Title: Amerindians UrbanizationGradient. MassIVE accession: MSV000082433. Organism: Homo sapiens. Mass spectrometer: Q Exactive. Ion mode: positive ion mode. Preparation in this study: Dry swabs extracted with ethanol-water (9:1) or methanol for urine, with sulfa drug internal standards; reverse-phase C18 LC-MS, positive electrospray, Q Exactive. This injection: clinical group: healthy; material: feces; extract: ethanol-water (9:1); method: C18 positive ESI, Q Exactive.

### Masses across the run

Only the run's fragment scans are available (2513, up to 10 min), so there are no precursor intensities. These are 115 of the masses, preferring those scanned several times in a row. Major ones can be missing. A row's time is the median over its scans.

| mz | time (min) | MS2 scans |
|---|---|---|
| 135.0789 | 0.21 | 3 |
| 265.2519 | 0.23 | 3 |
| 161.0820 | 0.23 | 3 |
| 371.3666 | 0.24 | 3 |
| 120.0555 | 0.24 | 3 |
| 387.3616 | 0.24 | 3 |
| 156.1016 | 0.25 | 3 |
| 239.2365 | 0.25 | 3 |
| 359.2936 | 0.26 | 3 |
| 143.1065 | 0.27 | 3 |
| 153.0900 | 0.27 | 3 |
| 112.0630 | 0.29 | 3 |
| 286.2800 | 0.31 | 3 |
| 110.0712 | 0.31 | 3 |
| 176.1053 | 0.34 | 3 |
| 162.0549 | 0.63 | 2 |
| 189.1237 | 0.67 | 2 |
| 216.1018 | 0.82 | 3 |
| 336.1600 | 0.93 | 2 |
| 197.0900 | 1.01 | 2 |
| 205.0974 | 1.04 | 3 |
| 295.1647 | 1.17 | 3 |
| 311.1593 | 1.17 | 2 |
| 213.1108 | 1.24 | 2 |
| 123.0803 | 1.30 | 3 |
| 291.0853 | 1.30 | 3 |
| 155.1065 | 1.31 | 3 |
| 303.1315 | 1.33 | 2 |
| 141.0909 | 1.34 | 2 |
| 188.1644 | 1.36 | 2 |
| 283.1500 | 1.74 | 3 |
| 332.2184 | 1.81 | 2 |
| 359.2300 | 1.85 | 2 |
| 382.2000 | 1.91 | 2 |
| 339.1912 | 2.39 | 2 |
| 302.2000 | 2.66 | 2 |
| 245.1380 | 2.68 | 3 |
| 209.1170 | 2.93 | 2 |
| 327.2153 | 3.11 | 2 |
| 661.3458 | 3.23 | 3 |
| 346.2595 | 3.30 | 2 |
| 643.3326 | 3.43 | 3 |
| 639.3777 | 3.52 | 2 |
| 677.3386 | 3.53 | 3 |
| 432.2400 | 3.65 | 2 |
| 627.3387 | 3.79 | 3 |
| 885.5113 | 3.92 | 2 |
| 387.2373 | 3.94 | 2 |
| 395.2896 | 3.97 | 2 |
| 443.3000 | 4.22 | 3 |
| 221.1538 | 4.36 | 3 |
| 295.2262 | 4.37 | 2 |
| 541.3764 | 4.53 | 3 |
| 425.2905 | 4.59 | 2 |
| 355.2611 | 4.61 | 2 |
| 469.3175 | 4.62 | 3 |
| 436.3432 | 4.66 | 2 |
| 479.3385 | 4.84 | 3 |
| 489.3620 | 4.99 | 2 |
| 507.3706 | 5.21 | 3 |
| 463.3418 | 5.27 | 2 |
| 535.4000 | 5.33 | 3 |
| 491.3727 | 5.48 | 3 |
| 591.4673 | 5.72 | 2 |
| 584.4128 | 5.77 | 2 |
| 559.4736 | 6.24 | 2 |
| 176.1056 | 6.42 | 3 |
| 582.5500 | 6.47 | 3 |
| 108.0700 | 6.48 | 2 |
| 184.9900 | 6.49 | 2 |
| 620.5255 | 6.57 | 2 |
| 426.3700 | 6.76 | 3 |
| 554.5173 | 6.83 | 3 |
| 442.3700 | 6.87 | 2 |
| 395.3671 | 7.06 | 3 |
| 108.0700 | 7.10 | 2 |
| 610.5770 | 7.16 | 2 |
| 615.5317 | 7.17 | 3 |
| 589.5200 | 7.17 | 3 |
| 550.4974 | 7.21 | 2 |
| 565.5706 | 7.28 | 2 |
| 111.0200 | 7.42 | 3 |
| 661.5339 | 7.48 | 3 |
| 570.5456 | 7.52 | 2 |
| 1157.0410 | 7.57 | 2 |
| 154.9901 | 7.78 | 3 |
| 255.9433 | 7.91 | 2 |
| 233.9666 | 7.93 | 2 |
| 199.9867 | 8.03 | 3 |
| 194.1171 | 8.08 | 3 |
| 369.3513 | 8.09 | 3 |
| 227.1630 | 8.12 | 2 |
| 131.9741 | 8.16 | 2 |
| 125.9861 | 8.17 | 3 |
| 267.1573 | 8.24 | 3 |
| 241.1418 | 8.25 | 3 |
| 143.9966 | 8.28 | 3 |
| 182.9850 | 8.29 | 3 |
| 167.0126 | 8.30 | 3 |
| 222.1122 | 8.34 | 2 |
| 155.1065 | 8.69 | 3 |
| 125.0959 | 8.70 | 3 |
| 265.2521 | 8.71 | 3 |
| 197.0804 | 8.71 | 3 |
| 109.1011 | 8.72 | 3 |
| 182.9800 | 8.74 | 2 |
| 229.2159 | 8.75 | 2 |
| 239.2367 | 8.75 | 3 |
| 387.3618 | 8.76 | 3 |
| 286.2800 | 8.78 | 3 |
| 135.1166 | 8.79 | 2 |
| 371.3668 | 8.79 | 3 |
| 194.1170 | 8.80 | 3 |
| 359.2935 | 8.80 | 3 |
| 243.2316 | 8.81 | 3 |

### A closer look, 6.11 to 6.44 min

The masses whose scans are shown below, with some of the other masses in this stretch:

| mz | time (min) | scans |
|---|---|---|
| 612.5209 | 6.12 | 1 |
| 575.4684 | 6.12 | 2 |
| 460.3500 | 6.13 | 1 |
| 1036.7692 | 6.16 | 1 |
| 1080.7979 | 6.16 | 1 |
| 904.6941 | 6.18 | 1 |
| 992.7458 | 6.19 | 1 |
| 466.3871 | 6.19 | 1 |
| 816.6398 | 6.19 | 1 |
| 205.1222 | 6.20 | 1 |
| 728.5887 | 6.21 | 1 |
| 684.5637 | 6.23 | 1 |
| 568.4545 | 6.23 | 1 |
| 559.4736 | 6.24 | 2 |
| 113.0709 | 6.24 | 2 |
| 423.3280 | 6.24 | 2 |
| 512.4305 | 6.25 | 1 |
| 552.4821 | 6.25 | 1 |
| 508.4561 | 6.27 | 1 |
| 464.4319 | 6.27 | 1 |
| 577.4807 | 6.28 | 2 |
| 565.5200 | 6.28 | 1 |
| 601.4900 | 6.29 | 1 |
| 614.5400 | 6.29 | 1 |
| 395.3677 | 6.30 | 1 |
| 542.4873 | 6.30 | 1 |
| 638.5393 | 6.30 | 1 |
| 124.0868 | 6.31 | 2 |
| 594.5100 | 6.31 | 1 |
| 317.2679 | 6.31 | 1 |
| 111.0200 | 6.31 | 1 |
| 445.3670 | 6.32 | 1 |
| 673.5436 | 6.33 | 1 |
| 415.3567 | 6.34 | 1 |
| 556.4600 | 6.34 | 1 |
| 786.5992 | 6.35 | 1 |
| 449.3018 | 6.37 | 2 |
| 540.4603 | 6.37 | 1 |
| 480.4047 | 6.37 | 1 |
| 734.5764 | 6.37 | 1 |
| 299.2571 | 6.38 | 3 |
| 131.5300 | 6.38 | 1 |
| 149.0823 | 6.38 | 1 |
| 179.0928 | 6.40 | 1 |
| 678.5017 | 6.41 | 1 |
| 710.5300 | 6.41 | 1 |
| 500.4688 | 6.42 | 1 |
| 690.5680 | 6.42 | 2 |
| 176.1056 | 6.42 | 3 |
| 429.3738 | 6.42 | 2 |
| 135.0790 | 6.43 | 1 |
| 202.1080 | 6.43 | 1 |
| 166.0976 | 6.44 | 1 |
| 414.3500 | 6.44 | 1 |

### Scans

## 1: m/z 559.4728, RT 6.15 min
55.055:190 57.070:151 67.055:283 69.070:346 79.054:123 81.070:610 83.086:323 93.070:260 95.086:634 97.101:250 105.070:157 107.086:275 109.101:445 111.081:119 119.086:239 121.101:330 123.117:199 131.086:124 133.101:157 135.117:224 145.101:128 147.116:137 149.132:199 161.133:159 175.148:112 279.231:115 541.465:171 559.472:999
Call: Best ion formula, uncertain: C36H63O4+. (p = 0.82).
Peaks: 55.055: C4H7+ | 57.070: C4H9+ | 67.055: C5H7+ | 69.070: C5H9+ | 79.054: C6H7+ | 81.070: C6H9+ | 83.086: C6H11+ | 93.070: C7H9+ | 95.086: C7H11+ | 97.101: C7H13+ | 105.070: C8H9+ | 107.086: C8H11+ | 109.101: C8H13+ | 111.081: C7H11O+ | 119.086: C9H11+ | 123.117: C9H15+ | 131.086: C10H11+ | 145.101: C11H13+ | 147.116: C11H15+ | 149.132: C11H17+ | 161.133: C12H17+ | 175.148: C13H19+ | 279.231: C18H31O2+ | 541.465: C36H61O3+ loss of H2O | 559.472: C36H63O4+ precursor

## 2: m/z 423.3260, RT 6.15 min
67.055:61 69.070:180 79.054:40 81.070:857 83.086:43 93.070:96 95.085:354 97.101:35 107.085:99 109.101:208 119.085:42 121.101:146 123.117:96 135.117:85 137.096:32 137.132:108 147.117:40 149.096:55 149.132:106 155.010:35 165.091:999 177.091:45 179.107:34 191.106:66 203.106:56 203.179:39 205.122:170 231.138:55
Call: C29H43O2+ fits the precursor's mass; [M+H]+ of C29H42O2. Structure not assigned.
Peaks: 67.055: C5H7+ | 69.070: C5H9+ | 79.054: C6H7+ | 81.070: C6H9+ | 83.086: C6H11+ | 93.070: C7H9+ | 95.085: C7H11+ | 107.085: C8H11+ | 109.101: C8H13+ | 119.085: C9H11+ | 123.117: C9H15+ | 137.132: C10H17+ | 149.096: C10H13O+ | 149.132: C11H17+ | 165.091: C10H13O2+ | 177.091: C11H13O2+ | 191.106: C12H15O2+ | 203.106: C13H15O2+ | 205.122: C13H17O2+ | 231.138: C15H19O2+

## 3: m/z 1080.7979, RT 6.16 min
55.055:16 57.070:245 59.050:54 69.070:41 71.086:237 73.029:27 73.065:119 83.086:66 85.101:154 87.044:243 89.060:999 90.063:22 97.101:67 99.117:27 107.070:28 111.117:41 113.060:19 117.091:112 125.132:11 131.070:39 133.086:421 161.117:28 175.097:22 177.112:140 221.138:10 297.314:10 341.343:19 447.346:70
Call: C54H114NO19+; most likely C54H110O19 as [M+NH4]+. No structure assigned. (p = 0.94). Class: Organooxygen compounds.
Structure candidates for C54H110O19 [M+NH4]+, most likely first: CCCCCCCCCCCCCCCCCCOCCOCCOCCOCCOCCOCCOCCOCCOCCOCCOCCOCCOCCOCCOCCOCCOCCOCCO: 0.44 | none of these: 0.56
Peaks: 57.070: C4H9+ | 59.050: C3H7O+ | 69.070: C5H9+ | 71.086: C5H11+ | 73.065: C4H9O+ | 83.086: C6H11+ | 85.101: C6H13+ | 87.044: C4H7O2+ | 89.060: C4H9O2+ | 97.101: C7H13+ | 111.117: C8H15+ | 117.091: C6H13O2+ | 177.112: C8H17O4+ | 447.346: C28H47O4+

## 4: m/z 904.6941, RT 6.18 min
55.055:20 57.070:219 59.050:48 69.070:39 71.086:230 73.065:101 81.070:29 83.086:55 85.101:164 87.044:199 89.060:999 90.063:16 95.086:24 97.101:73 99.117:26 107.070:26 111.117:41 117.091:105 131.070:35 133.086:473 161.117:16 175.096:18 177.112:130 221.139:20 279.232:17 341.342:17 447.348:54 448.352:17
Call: C46H98NO15+; most likely C46H94O15 as [M+NH4]+. No structure assigned. (p = 0.93). Class: Organooxygen compounds.
Structure candidates for C46H94O15 [M+NH4]+, most likely first: CCCCCCCCCCCCCCCCCCOCCOCCOCCOCCOCCOCCOCCOCCOCCOCCOCCOCCOCCOCCO: 0.49 | none of these: 0.51
Peaks: 57.070: C4H9+ | 59.050: C3H7O+ | 71.086: C5H11+ | 73.065: C4H9O+ | 83.086: C6H11+ | 85.101: C6H13+ | 87.044: C4H7O2+ | 89.060: C4H9O2+ | 97.101: C7H13+ | 111.117: C8H15+ | 117.091: C6H13O2+ | 177.112: C8H17O4+ | 447.348: C28H47O4+

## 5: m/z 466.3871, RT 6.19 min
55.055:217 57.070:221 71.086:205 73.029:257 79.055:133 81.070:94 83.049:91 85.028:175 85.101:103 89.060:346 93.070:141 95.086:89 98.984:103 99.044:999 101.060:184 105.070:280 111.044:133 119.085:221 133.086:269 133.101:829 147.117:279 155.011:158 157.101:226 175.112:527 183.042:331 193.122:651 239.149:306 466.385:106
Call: C28H52NO4+; most likely C28H48O4 as [M+NH4]+. No structure assigned. (p = 0.93).
Peaks: 55.055: C4H7+ | 57.070: C4H9+ | 71.086: C5H11+ | 73.029: C3H5O2+ | 79.055: C6H7+ | 81.070: C6H9+ | 83.049: C5H7O+ | 85.028: C4H5O2+ | 85.101: C6H13+ | 93.070: C7H9+ | 95.086: C7H11+ | 99.044: C5H7O2+ | 101.060: C5H9O2+ | 105.070: C8H9+ | 111.044: C6H7O2+ | 119.085: C9H11+ | 147.117: C11H15+ | 157.101: C12H13+ | 175.112: C12H15O+ | 193.122: C12H17O2+ | 466.385: C28H52NO4+ precursor

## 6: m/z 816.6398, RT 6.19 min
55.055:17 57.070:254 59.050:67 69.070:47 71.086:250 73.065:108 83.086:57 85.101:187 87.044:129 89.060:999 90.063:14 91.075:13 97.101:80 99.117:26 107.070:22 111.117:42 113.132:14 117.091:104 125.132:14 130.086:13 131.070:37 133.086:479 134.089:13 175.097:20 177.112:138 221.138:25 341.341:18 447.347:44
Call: C42H90NO13+; most likely C42H86O13 as [M+NH4]+. No structure assigned. (p = 0.97). Class: Organooxygen compounds.
Structure candidates for C42H86O13 [M+NH4]+, most likely first: CCCCCCCCCCCCCCCCCCOCCOCCOCCOCCOCCOCCOCCOCCOCCOCCOCCOCCO: 0.49 | none of these: 0.51
Peaks: 57.070: C4H9+ | 59.050: C3H7O+ | 69.070: C5H9+ | 71.086: C5H11+ | 73.065: C4H9O+ | 83.086: C6H11+ | 85.101: C6H13+ | 87.044: C4H7O2+ | 89.060: C4H9O2+ | 97.101: C7H13+ | 111.117: C8H15+ | 117.091: C6H13O2+ | 177.112: C8H17O4+ | 447.347: C28H47O4+

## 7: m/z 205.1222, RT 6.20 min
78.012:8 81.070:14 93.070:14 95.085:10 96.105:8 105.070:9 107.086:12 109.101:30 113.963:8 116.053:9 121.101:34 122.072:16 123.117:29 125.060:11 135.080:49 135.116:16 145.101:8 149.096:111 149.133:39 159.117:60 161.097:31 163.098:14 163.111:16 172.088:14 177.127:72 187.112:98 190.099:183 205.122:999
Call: The ion is C13H17O2+. (p = 1.00).
Peaks: 81.070: C6H9+ | 93.070: C7H9+ | 95.085: C7H11+ | 105.070: C8H9+ | 107.086: C8H11+ loss of C5H6O2 | 109.101: C8H13+ loss of C5H4O2 | 123.117: C9H15+ loss of C4H2O2 | 125.060: C7H9O2+ loss of C6H8 | 135.080: C9H11O+ loss of C4H6O | 145.101: C11H13+ loss of C2H4O2 | 149.096: C10H13O+ loss of C3H4O | 149.133: C11H17+ loss of C2O2 | 159.117: C12H15+ loss of CH2O2 | 161.097: C11H13O+ loss of C2H4O | 163.111: C11H15O+ loss of C2H2O | 177.127: C12H17O+ loss of CO | 187.112: C13H15O+ loss of H2O | 190.099: C12H14O2+• | 205.122: C13H17O2+ precursor

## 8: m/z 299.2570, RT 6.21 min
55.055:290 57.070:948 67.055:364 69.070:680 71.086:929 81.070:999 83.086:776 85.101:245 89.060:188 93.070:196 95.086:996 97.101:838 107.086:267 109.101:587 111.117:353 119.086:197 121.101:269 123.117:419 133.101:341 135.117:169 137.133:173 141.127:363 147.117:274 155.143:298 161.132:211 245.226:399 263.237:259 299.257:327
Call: The ion is C18H35O3+. (p = 1.00). Class: Fatty Acyls.
Peaks: 55.055: C4H7+ | 57.070: C4H9+ | 67.055: C5H7+ | 69.070: C5H9+ | 71.086: C5H11+ | 81.070: C6H9+ | 83.086: C6H11+ | 85.101: C6H13+ | 93.070: C7H9+ | 95.086: C7H11+ | 97.101: C7H13+ | 107.086: C8H11+ | 109.101: C8H13+ | 111.117: C8H15+ | 119.086: C9H11+ | 123.117: C9H15+ | 137.133: C10H17+ | 141.127: C9H17O+ | 147.117: C11H15+ | 155.143: C10H19O+ | 161.132: C12H17+ | 245.226: C18H29+ loss of 3 H2O | 263.237: C18H31O+ loss of 2 H2O | 299.257: C18H35O3+ precursor

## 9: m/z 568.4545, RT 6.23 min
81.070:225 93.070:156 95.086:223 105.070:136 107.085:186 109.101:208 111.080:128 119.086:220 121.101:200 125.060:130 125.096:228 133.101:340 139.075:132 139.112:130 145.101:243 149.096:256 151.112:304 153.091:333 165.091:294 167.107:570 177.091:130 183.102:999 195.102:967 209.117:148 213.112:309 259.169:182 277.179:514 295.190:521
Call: C33H62NO6+; most likely C33H58O6 as [M+NH4]+. No structure assigned. (p = 0.96).
Peaks: 81.070: C6H9+ | 93.070: C7H9+ | 95.086: C7H11+ | 105.070: C8H9+ | 107.085: C8H11+ | 109.101: C8H13+ | 111.080: C7H11O+ | 119.086: C9H11+ | 125.060: C7H9O2+ | 125.096: C8H13O+ | 139.075: C8H11O2+ | 139.112: C9H15O+ | 145.101: C11H13+ | 149.096: C10H13O+ | 151.112: C10H15O+ | 153.091: C9H13O2+ | 165.091: C10H13O2+ | 167.107: C10H15O2+ | 177.091: C11H13O2+ | 183.102: C10H15O3+ | 195.102: C11H15O3+ | 209.117: C12H17O3+ | 213.112: C11H17O4+ | 259.169: C17H23O2+ | 277.179: C17H25O3+ | 295.190: C17H27O4+

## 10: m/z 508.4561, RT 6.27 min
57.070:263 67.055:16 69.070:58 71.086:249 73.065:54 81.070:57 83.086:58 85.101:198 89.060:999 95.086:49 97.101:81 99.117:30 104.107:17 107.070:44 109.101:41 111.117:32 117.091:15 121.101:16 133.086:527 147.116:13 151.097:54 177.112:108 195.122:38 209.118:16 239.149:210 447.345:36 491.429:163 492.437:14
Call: C28H62NO6+; most likely C28H58O6 as [M+NH4]+. No structure assigned. (p = 0.91). Class: Organooxygen compounds.
Structure candidates for C28H58O6 [M+NH4]+, most likely first: 2-[2-[2-[2-(2-octadecoxyethoxy)ethoxy]ethoxy]ethoxy]ethanol, CCCCCCCCCCCCCCCCCCOCCOCCOCCOCCOCCO: 0.49 | none of these: 0.51
Peaks: 57.070: C4H9+ | 69.070: C5H9+ | 71.086: C5H11+ | 73.065: C4H9O+ | 81.070: C6H9+ | 83.086: C6H11+ | 85.101: C6H13+ | 95.086: C7H11+ | 97.101: C7H13+ | 107.070: C4H11O3+ | 109.101: C8H13+ | 151.097: C6H15O4+ | 239.149: C10H23O6+ | 491.429: C28H59O6+ loss of NH3

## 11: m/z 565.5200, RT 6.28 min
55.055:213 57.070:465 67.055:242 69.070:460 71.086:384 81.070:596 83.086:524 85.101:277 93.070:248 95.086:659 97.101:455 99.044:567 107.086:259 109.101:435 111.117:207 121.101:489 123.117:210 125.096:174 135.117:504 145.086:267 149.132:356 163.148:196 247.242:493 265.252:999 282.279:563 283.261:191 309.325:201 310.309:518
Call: The ion is C36H69O4+. (p = 1.00).
Peaks: 55.055: C4H7+ | 57.070: C4H9+ | 67.055: C5H7+ | 69.070: C5H9+ | 71.086: C5H11+ | 81.070: C6H9+ | 83.086: C6H11+ | 85.101: C6H13+ | 93.070: C7H9+ | 95.086: C7H11+ | 97.101: C7H13+ | 99.044: C5H7O2+ | 107.086: C8H11+ | 109.101: C8H13+ | 111.117: C8H15+ | 123.117: C9H15+ | 125.096: C8H13O+ | 145.086: C7H13O3+ | 149.132: C11H17+ | 163.148: C12H19+ | 247.242: C18H31+ | 265.252: C18H33O+ | 283.261: C18H35O2+

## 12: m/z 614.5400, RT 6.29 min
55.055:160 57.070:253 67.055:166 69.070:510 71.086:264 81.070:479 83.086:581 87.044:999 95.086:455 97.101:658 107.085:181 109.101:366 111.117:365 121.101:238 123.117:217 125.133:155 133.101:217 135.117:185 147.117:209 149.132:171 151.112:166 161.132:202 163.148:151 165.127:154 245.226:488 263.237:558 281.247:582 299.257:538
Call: Best ion formula, uncertain: C36H72NO6+. (p = 0.62).
Peaks: 55.055: C4H7+ | 57.070: C4H9+ | 67.055: C5H7+ | 69.070: C5H9+ | 71.086: C5H11+ | 81.070: C6H9+ | 83.086: C6H11+ | 87.044: C4H7O2+ | 95.086: C7H11+ | 97.101: C7H13+ | 107.085: C8H11+ | 109.101: C8H13+ | 111.117: C8H15+ | 123.117: C9H15+ | 125.133: C9H17+ | 147.117: C11H15+ | 149.132: C11H17+ | 151.112: C10H15O+ | 161.132: C12H17+ | 163.148: C12H19+ | 165.127: C11H17O+ | 245.226: C18H29+ | 263.237: C18H31O+ | 281.247: C18H33O2+ | 299.257: C18H35O3+

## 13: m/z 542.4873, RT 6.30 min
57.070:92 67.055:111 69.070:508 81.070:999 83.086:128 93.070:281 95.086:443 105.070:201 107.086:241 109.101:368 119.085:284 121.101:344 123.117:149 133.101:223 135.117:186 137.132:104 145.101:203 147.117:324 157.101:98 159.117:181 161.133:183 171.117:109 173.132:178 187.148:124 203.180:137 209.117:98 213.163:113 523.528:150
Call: Fragments with one fitting formula: 173.132 C13H17+, 171.117 C13H15+, 161.133 C12H17+, 159.117 C12H15+, 157.101 C12H13+, 147.117 C11H15+, 145.101 C11H13+, 137.132 C10H17+, 123.117 C9H15+, 119.085 C9H11+, 109.101 C8H13+, 107.086 C8H11+, 105.070 C8H9+, 95.086 C7H11+, 93.070 C7H9+, 83.086 C6H11+, 81.070 C6H9+, 69.070 C5H9+, 67.055 C5H7+, 57.070 C4H9+.

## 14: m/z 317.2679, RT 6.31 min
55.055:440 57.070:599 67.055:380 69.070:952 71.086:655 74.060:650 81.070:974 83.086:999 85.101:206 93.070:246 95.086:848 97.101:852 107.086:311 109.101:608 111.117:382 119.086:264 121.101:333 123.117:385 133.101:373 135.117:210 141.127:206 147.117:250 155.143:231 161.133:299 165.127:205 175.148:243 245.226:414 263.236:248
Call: Likely 9,10-Dihydroxystearic acid, CCCCCCCCC(O)C(O)CCCCCCCC(=O)O or a close isomer (C18H36O4, [M+H]+). (p = 0.83). Class: Fatty Acyls.
Peaks: 55.055: C4H7+ | 57.070: C4H9+ | 67.055: C5H7+ | 69.070: C5H9+ | 71.086: C5H11+ | 81.070: C6H9+ | 83.086: C6H11+ | 85.101: C6H13+ | 93.070: C7H9+ | 95.086: C7H11+ | 97.101: C7H13+ | 107.086: C8H11+ | 109.101: C8H13+ | 111.117: C8H15+ | 119.086: C9H11+ | 123.117: C9H15+ | 141.127: C9H17O+ | 147.117: C11H15+ | 155.143: C10H19O+ | 161.133: C12H17+ | 165.127: C11H17O+ | 245.226: C18H29+ | 263.236: C18H31O+ loss of 3 H2O

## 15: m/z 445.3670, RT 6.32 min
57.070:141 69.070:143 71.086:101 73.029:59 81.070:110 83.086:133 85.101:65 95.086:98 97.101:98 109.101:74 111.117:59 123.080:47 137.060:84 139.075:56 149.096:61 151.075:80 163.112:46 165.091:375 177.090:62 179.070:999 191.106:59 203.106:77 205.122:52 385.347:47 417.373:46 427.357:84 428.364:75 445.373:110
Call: The ion is C29H49O3+. (p = 1.00). Class: Prenol lipids.
Peaks: 57.070: C4H9+ | 69.070: C5H9+ | 71.086: C5H11+ | 73.029: C3H5O2+ | 81.070: C6H9+ | 83.086: C6H11+ | 85.101: C6H13+ | 95.086: C7H11+ | 97.101: C7H13+ | 109.101: C8H13+ | 111.117: C8H15+ | 123.080: C8H11O+ | 137.060: C8H9O2+ | 139.075: C8H11O2+ | 149.096: C10H13O+ | 151.075: C9H11O2+ | 163.112: C11H15O+ | 165.091: C10H13O2+ | 177.090: C11H13O2+ | 179.070: C10H11O3+ | 191.106: C12H15O2+ | 203.106: C13H15O2+ | 205.122: C13H17O2+ | 385.347: C27H45O+ loss of C2H4O2 | 417.373: C28H49O2+ loss of CO | 427.357: C29H47O2+ loss of H2O | 445.373: C29H49O3+ precursor

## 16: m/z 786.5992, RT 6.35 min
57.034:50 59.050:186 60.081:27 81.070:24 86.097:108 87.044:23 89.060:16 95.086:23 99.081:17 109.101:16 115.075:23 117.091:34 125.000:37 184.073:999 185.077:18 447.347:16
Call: Level 3: PC 36:2 | C44H84NO8P | [M+H]+.
Peaks: 57.034: C3H5O+ | 59.050: C3H7O+ | 86.097: C5H12N+ | 184.073: C5H15NO4P+

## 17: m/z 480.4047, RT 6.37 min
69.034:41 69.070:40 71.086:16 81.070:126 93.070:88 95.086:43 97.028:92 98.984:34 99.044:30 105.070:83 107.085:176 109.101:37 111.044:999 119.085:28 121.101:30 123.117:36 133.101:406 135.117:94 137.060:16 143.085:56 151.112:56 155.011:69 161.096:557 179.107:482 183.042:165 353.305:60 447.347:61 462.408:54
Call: C29H54NO4+; most likely C29H50O4 as [M+NH4]+. No structure assigned. (p = 0.97).
Peaks: 69.034: C4H5O+ | 81.070: C6H9+ | 93.070: C7H9+ | 95.086: C7H11+ | 97.028: C5H5O2+ | 105.070: C8H9+ | 107.085: C8H11+ | 111.044: C6H7O2+ | 143.085: C11H11+ | 151.112: C10H15O+ | 161.096: C11H13O+ | 179.107: C11H15O2+ | 353.305: C22H41O3+

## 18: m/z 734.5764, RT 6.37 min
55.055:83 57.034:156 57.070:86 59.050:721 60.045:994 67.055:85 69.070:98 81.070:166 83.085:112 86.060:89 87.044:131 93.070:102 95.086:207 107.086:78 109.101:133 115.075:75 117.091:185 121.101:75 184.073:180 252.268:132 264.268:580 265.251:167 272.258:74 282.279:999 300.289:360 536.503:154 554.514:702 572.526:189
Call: C40H80NO10+; most likely C40H79NO10 as [M+H]+. No structure assigned. (p = 0.96).
Peaks: 55.055: C4H7+ | 57.034: C3H5O+ | 57.070: C4H9+ | 59.050: C3H7O+ | 60.045: C2H6NO+ | 67.055: C5H7+ | 69.070: C5H9+ | 81.070: C6H9+ | 83.085: C6H11+ | 86.060: C4H8NO+ | 87.044: C4H7O2+ | 93.070: C7H9+ | 95.086: C7H11+ | 107.086: C8H11+ | 109.101: C8H13+ | 115.075: C6H11O2+ | 117.091: C6H13O2+ | 252.268: C17H34N+ | 264.268: C18H34N+ | 265.251: C18H33O+ | 272.258: C16H34NO2+ | 282.279: C18H36NO+ | 300.289: C18H38NO2+ | 536.503: C34H66NO3+ | 554.514: C34H68NO4+ | 572.526: C34H70NO5+

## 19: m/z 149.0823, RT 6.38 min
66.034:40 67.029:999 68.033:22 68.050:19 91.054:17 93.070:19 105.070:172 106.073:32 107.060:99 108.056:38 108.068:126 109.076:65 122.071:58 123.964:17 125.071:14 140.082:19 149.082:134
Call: The ion is C7H9N4+. (p = 1.00).
Structure candidates for C7H8N4 [M+H]+, most likely first: (2,6-dimethylpyrimidin-4-yl)cyanamide, Cc1cc(NC#N)nc(C)n1: 0.44 | (4,6-Dimethylpyrimidin-2-yl)cyanamide, Cc1cc(C)nc(NC#N)n1: 0.12 | 5,7-dimethyl-[1,2,4]triazolo[1,5-a]pyrimidine, Cc1cc(C)n2ncnc2n1: 0.09 | none of these: 0.35
Peaks: 67.029: C3H3N2+ loss of C4H6N2 | 107.060: C6H7N2+ loss of CH2N2 | 108.068: C6H8N2+• | 109.076: C6H9N2+ loss of CN2 | 122.071: C6H8N3+ loss of HCN | 149.082: C7H9N4+ precursor

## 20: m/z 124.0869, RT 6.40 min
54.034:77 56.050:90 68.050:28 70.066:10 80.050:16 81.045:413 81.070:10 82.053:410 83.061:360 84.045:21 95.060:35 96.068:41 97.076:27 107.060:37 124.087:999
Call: The ion is C6H10N3+. (p = 1.00).
Peaks: 54.034: C3H4N+ loss of C3H6N2 | 56.050: C3H6N+ loss of C3H4N2 | 68.050: C4H6N+ loss of C2H4N2 | 81.045: C4H5N2+ loss of C2H5N | 83.061: C4H7N2+ loss of C2H3N | 95.060: C5H7N2+ loss of CH3N | 97.076: C5H9N2+ loss of HCN | 107.060: C6H7N2+ loss of NH3 | 124.087: C6H10N3+ precursor

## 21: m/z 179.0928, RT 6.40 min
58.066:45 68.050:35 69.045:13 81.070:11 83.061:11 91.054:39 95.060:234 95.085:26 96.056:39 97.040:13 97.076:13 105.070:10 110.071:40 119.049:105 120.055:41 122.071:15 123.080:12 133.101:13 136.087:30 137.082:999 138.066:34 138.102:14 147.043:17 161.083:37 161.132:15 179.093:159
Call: The ion is C8H11N4O+. (p = 0.99).
Peaks: 58.066: C3H8N+ | 95.060: C5H7N2+ loss of C3H4N2O | 110.071: C5H8N3+ loss of C3H3NO | 137.082: C6H9N4+ loss of C2H2O | 179.093: C8H11N4O+ precursor

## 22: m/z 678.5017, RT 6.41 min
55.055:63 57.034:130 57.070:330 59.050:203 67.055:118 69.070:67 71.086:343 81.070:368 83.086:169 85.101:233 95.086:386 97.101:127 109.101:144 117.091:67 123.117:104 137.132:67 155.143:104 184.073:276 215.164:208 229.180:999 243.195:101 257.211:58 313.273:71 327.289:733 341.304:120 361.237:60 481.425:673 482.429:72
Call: Fragments with one fitting formula: 137.132 C10H17+, 123.117 C9H15+, 109.101 C8H13+, 97.101 C7H13+, 95.086 C7H11+, 85.101 C6H13+, 83.086 C6H11+, 81.070 C6H9+, 71.086 C5H11+, 69.070 C5H9+, 67.055 C5H7+, 59.050 C3H7O+, 57.070 C4H9+, 57.034 C3H5O+, 55.055 C4H7+. Formula candidates: C36H73NO8P+ 0.17.

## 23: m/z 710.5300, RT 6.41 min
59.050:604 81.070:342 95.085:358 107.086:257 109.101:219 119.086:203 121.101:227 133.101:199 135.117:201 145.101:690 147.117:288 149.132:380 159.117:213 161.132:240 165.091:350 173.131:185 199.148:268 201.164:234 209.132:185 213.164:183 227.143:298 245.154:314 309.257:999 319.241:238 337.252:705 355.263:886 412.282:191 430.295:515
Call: C44H72NO6+; most likely C44H71NO6 as [M+H]+. No structure assigned. (p = 0.92). Class: Steroids and steroid derivatives.
Structure candidates for C44H71NO6 [M+H]+, most likely first: CCCCCC=CCC=CCCCCCCCC(=O)OC1CCC2(C)C(CCC3C2CC(=O)C2(C)C(C(C)CCC(=O)NCC(=O)O)CCC32)C1 (in silico): 0.20 | none of these: 0.80
Peaks: 59.050: C3H7O+ | 81.070: C6H9+ | 95.085: C7H11+ | 107.086: C8H11+ | 109.101: C8H13+ | 119.086: C9H11+ | 145.101: C11H13+ | 147.117: C11H15+ | 149.132: C11H17+ | 159.117: C12H15+ | 161.132: C12H17+ | 165.091: C10H13O2+ | 173.131: C13H17+ | 199.148: C15H19+ | 201.164: C15H21+ | 209.132: C16H17+ | 213.164: C16H21+ | 227.143: C16H19O+ | 245.154: C16H21O2+ | 309.257: C23H33+ | 319.241: C24H31+ | 337.252: C24H33O+ | 355.263: C24H35O2+ | 430.295: C26H40NO4+

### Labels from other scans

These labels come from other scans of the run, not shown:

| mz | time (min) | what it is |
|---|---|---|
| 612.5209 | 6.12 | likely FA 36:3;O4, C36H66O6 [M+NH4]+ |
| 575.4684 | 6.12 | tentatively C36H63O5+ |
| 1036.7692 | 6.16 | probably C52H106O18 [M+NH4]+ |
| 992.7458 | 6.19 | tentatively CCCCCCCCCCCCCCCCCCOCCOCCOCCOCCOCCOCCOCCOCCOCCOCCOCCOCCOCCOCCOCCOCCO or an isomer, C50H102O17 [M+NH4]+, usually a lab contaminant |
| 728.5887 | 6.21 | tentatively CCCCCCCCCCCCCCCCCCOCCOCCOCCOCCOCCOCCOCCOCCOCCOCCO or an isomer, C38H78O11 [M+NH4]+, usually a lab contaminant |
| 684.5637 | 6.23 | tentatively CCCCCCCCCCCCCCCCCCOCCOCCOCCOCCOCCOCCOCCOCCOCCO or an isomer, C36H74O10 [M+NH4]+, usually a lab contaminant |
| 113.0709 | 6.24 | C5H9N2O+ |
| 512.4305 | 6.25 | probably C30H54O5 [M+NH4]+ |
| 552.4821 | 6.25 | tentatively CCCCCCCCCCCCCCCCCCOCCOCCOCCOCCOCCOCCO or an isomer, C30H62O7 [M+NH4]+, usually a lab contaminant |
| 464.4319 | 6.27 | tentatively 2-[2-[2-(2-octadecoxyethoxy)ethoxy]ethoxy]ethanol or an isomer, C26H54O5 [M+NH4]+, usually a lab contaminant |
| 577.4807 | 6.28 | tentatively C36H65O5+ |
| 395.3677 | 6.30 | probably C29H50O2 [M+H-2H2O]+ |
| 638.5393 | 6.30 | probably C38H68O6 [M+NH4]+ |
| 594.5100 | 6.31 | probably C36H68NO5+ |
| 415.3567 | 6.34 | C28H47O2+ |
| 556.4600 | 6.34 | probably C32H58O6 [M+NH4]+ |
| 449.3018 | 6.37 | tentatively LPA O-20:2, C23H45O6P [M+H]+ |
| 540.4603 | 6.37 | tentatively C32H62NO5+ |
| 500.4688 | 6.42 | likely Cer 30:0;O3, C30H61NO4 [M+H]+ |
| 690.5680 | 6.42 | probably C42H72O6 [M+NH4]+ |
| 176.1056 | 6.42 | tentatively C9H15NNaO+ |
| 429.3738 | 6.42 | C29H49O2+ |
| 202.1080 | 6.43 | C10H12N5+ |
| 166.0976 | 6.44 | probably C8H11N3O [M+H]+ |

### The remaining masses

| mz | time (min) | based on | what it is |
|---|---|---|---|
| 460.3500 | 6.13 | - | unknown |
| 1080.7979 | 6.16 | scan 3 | probably C54H110O19 [M+NH4]+ |
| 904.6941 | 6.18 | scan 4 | probably C46H94O15 [M+NH4]+ |
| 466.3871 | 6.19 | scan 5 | probably C28H48O4 [M+NH4]+ |
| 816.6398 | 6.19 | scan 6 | probably C42H86O13 [M+NH4]+ |
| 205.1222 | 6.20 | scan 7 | C13H17O2+ |
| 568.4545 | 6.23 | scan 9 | probably C33H58O6 [M+NH4]+ |
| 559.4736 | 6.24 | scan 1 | tentatively C36H63O4+ |
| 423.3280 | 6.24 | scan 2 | probably C29H42O2 [M+H]+ |
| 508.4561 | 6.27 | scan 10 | probably C28H58O6 [M+NH4]+ |
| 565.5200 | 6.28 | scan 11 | C36H69O4+ |
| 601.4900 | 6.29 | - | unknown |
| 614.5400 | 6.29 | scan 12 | tentatively C36H72NO6+ |
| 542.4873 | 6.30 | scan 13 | unknown |
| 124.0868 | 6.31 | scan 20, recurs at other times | C6H10N3+ (perhaps background, or a peak's tail) |
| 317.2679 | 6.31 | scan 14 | likely 9,10-Dihydroxystearic acid or an isomer, C18H36O4 [M+H]+ |
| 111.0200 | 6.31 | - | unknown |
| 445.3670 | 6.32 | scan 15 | C29H49O3+ |
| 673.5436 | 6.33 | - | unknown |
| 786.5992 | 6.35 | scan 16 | PC 36:2, C44H84NO8P [M+H]+ |
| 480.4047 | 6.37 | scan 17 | probably C29H50O4 [M+NH4]+ |
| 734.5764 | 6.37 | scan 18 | probably C40H79NO10 [M+H]+ |
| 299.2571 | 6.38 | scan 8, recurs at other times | C18H35O3+ (perhaps background, or a peak's tail) |
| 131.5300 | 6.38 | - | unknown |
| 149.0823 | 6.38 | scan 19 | C7H9N4+ |
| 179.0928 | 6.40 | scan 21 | C8H11N4O+ |
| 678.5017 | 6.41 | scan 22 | unknown |
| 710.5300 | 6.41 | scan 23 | probably C44H71NO6 [M+H]+ |
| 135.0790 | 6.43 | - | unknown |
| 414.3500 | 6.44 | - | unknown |